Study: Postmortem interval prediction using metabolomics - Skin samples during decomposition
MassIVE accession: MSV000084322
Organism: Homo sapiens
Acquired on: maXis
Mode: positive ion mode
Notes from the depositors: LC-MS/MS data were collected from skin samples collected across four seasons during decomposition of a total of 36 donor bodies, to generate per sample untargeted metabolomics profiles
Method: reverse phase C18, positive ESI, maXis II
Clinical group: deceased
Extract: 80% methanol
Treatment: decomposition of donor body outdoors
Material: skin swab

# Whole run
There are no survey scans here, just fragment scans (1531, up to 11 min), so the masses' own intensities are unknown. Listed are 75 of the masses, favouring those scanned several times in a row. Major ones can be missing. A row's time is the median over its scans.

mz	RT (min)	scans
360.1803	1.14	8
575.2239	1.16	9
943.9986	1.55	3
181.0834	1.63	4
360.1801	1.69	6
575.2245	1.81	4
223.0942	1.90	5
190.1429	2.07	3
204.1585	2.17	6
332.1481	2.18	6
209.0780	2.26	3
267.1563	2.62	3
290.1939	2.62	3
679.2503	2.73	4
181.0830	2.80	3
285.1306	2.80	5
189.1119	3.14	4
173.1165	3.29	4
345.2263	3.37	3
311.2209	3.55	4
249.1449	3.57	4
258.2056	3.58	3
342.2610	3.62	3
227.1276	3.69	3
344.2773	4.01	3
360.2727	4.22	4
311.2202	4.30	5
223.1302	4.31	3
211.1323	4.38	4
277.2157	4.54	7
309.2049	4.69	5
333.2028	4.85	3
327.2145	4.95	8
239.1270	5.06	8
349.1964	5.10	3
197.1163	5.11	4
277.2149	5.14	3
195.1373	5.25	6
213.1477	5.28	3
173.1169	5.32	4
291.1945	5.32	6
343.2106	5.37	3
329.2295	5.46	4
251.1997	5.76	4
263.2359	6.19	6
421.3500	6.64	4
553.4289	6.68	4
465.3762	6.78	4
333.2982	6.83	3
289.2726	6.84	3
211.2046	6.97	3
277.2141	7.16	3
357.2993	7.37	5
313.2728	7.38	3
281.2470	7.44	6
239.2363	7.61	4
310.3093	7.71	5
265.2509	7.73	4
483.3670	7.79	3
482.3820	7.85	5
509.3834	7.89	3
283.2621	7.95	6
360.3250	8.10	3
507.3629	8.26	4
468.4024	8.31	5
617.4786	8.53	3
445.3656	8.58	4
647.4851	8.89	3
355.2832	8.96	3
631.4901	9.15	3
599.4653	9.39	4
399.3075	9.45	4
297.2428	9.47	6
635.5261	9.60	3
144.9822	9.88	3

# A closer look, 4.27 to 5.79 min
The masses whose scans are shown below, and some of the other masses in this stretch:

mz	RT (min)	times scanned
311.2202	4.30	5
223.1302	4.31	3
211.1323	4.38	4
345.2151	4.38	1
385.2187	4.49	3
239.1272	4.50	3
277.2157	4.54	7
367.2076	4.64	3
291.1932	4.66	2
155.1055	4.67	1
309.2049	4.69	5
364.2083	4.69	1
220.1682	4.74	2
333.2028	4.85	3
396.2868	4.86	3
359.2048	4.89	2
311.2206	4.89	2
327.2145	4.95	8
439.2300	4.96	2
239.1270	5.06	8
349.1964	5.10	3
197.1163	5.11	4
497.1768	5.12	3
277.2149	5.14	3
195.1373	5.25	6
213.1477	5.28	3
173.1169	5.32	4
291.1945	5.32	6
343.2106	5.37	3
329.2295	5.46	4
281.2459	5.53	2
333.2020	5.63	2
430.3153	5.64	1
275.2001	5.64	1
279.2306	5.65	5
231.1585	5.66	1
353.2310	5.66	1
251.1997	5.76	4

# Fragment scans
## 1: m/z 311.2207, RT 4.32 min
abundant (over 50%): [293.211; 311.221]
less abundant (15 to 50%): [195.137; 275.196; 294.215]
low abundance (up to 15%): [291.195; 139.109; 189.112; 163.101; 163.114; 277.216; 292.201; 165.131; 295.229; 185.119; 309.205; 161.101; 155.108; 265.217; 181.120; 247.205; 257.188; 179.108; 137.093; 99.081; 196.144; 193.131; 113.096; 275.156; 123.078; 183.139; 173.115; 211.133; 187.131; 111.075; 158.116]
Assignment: The ion is C18H31O4+. (p = 0.99).
Peak formulas, by exact mass:
- 99.081: C6H11O+
- 113.096: C7H13O+
- 155.108: C9H15O2+
- 179.108: C11H15O2+
- 183.139: C11H19O2+
- 185.119: C10H17O3+
- 187.131: C10H19O3+
- 189.112: C9H17O4+
- 195.137: C12H19O2+
- 211.133: C12H19O3+
- 247.205: C17H27O+ loss of CH2O2 + H2O
- 257.188: C18H25O+ loss of 3 H2O
- 265.217: C17H29O2+ loss of CH2O2
- 293.211: C18H29O3+ loss of H2O
- 311.221: precursor

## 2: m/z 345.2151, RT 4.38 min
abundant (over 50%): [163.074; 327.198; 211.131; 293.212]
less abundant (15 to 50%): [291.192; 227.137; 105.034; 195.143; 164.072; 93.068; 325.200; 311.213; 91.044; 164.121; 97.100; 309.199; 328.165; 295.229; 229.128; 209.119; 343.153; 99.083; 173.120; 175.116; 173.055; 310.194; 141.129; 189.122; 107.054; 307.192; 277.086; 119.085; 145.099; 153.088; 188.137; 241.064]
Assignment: Low-mass fragments fit 141.129 C9H17O+, 97.100 C7H13+.

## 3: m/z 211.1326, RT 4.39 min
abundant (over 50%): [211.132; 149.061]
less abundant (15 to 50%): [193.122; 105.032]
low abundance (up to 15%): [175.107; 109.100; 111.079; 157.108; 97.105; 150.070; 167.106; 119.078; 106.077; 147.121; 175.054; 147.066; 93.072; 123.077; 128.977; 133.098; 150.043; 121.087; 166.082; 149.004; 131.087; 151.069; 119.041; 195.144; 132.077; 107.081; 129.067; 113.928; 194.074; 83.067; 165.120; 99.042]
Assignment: The ion is C12H19O3+. (p = 0.96).
Peak formulas, by exact mass:
- 105.032: C7H5O+
- 109.100: C8H13+
- 111.079: C7H11O+
- 121.087: C5H13O3+ loss of C7H6
- 131.087: C10H11+
- 149.061: C9H9O2+
- 167.106: C10H15O2+ loss of C2H4O
- 193.122: C12H17O2+ loss of H2O
- 211.132: precursor

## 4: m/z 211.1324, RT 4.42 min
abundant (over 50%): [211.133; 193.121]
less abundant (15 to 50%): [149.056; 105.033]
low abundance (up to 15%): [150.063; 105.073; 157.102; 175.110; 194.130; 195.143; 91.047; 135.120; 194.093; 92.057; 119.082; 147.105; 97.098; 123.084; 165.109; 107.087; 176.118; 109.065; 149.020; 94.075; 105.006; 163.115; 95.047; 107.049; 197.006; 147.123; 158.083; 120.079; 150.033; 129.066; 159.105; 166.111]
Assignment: The ion is C12H19O3+. (p = 0.92).
Peak formulas, by exact mass:
- 95.047: C6H7O+
- 105.033: C7H5O+
- 107.049: C7H7O+
- 107.087: C8H11+
- 109.065: C7H9O+
- 157.102: C12H13+ loss of 3 H2O
- 175.110: C12H15O+ loss of 2 H2O
- 193.121: C12H17O2+ loss of H2O
- 211.133: precursor

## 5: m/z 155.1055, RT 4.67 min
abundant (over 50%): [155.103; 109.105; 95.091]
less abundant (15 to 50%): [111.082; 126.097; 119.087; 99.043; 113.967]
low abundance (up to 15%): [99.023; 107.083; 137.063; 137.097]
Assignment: Mass differences fit H2O to 137.097, C4H8 to 99.043.

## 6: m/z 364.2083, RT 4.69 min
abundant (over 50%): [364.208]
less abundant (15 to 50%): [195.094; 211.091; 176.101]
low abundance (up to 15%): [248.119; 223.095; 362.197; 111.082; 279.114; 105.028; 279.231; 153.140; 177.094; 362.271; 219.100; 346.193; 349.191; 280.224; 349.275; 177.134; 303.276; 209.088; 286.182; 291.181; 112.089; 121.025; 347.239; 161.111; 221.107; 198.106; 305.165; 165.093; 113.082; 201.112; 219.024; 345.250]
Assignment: Low-mass fragments fit 153.140 C9H17N2+, 111.082 C7H11O+.

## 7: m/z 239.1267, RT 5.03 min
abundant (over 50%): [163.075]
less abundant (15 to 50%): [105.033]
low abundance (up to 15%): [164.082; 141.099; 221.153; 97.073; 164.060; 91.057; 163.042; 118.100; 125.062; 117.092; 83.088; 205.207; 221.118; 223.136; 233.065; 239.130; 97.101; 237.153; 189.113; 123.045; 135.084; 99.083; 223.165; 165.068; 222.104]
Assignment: Ion C13H19O4+, likely [M+H]+ of C13H18O4; structure open. (p = 0.93). Likely class: Benzene and substituted derivatives.
Peak formulas, by exact mass:
- 97.101: C7H13+
- 105.033: C7H5O+
- 117.092: C6H13O2+
- 123.045: C7H7O2+
- 163.075: C10H11O2+ loss of C3H8O2
- 189.113: C9H17O4+ loss of C4H2
- 221.118: C13H17O3+ loss of H2O
- 239.130: precursor

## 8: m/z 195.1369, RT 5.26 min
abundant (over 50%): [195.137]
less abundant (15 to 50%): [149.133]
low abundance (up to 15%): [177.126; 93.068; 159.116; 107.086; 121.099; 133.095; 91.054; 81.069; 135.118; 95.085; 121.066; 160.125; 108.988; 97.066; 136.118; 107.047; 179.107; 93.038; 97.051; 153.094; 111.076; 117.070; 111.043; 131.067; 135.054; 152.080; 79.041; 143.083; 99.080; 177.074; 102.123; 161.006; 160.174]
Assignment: The ion is C12H19O2+. (p = 1.00).
Peak formulas, by exact mass:
- 81.069: C6H9+
- 91.054: C7H7+
- 93.068: C7H9+
- 95.085: C7H11+
- 97.066: C6H9O+ loss of C6H10O
- 99.080: C6H11O+ loss of C6H8O
- 107.086: C8H11+ loss of C4H8O2
- 111.043: C6H7O2+ loss of C6H12
- 117.070: C9H9+
- 121.066: C8H9O+ loss of C4H10O
- 135.118: C10H15+ loss of C2H4O2
- 149.133: C11H17+ loss of CH2O2
- 159.116: C12H15+ loss of 2 H2O
- 177.126: C12H17O+ loss of H2O
- 179.107: C11H15O2+ loss of CH4
- 195.137: precursor

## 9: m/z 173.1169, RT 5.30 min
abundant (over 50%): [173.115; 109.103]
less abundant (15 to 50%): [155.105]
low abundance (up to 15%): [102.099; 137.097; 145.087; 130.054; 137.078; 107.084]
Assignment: Ion C9H17O3+, likely [M+H]+ of C9H16O3; structure open. (p = 0.91).
Peak formulas, by exact mass:
- 107.084: C8H11+
- 109.103: C8H13+ loss of CH2O2 + H2O
- 137.097: C9H13O+ loss of 2 H2O
- 145.087: C7H13O3+ loss of C2H4
- 173.115: precursor
Candidates for C9H16O3 [M+H]+, with the chance of each:
- 0.07 Hexacyclonate, O=C(O)CC1(CO)CCCCC1
- 0.05 8-oxo-nonanoic acid, CC(=O)CCCCCCC(=O)O
- 0.04 FA 9:1+1O, O=CCCCCCCCC(=O)O
- 0.84 something else

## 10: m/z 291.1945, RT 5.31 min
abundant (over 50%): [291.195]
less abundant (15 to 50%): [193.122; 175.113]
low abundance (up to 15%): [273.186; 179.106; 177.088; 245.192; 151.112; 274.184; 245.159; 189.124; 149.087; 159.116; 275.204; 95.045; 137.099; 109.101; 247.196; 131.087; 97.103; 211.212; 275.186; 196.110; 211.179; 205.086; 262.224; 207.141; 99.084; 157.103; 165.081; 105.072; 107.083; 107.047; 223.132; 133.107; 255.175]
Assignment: The ion is C18H27O3+. (p = 0.97).
Peak formulas, by exact mass:
- 109.101: C8H13+
- 131.087: C10H11+
- 151.112: C10H15O+
- 157.103: C12H13+
- 159.116: C12H15+
- 175.113: C12H15O+
- 179.106: C11H15O2+
- 193.122: C12H17O2+ loss of C6H10O
- 205.086: C12H13O3+ loss of C6H14
- 223.132: C13H19O3+ loss of C5H8
- 245.192: C17H25O+ loss of CH2O2
- 255.175: C18H23O+ loss of 2 H2O
- 273.186: C18H25O2+ loss of H2O
- 291.195: precursor

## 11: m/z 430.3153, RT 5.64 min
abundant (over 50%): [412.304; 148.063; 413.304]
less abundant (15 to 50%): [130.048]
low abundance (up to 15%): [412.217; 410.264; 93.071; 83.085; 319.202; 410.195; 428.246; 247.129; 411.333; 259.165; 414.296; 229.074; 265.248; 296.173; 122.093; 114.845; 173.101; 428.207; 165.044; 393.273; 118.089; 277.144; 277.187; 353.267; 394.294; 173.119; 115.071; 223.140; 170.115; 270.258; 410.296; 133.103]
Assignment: Mass differences fit H2O to 412.304. Low-mass fragments fit 93.071 C7H9+, 83.085 C6H11+.

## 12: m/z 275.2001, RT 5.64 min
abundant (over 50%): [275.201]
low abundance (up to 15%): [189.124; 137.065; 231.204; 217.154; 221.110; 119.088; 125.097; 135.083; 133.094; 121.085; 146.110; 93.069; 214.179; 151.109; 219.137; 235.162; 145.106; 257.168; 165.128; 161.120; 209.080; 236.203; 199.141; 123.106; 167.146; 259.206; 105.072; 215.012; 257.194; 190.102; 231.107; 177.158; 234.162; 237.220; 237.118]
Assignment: Ion formula probably C16H28NaO2+. Another ion of the same compound would help confirm this.

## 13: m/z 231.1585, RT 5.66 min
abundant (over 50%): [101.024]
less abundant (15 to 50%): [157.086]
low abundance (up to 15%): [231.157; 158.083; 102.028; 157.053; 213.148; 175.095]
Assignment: Likely Dibutyl succinate, CCCCOC(=O)CCC(=O)OCCCC (C12H22O4, [M+H]+). (p = 0.81). Likely class: Fatty Acyls.
Peak formulas, by exact mass:
- 101.024: C4H5O3+
- 157.086: C8H13O3+ (*C(=O)CCC(=O)OCCCC)
- 231.157: precursor
Candidates for C12H22O4 [M+H]+, with the chance of each:
- 0.81 Dibutyl succinate, CCCCOC(=O)CCC(=O)OCCCC
- 0.19 something else

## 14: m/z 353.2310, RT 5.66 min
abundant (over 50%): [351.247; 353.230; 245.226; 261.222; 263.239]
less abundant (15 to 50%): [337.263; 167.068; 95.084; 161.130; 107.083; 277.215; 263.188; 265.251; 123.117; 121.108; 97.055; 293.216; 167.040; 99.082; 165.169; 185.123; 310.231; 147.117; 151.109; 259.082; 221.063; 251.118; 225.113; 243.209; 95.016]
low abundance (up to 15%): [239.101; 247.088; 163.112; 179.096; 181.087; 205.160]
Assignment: Low-mass fragments fit 123.117 C9H15+, 99.082 C6H11O+.

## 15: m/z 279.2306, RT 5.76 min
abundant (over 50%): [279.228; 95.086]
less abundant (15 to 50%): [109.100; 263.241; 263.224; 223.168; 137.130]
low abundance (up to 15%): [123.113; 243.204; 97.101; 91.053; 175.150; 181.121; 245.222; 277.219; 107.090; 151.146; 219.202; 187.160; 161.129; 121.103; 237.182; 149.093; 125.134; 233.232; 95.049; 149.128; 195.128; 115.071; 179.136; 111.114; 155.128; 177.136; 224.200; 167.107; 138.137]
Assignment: Mass differences fit C4H8 to 223.168. Low-mass fragments fit 125.134 C9H17+, 121.103 C9H13+, 97.101 C7H13+.

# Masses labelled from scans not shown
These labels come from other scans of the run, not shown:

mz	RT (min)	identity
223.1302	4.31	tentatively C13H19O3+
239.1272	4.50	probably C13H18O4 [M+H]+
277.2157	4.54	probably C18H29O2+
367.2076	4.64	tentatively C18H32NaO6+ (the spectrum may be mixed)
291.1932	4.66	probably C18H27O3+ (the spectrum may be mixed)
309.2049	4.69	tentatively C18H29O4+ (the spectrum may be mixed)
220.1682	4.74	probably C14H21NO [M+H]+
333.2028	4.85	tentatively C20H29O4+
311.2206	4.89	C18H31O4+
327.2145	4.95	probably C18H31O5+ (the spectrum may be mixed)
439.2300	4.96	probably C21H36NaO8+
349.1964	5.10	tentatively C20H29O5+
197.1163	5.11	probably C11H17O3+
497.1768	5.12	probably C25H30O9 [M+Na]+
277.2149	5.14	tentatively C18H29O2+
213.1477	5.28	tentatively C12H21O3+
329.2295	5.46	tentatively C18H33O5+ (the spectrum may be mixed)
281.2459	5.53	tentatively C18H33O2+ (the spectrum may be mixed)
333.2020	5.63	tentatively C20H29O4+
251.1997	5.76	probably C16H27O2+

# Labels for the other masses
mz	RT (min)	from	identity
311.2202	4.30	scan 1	C18H31O4+
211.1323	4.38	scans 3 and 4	C12H19O3+
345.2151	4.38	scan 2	unlabelled
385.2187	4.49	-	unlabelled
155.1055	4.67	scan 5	unlabelled
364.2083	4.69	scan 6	unlabelled
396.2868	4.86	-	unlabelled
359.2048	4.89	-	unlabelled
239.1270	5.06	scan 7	probably C13H18O4 [M+H]+
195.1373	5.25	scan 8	C12H19O2+
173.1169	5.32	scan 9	probably C9H16O3 [M+H]+
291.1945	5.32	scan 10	C18H27O3+
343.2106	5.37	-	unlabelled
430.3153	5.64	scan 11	unlabelled
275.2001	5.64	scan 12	tentatively C16H28NaO2+
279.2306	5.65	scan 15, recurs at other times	unlabelled (perhaps background, or a peak's tail)
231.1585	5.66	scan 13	likely Dibutyl succinate, C12H22O4 [M+H]+, usually a lab contaminant
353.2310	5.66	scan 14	unlabelled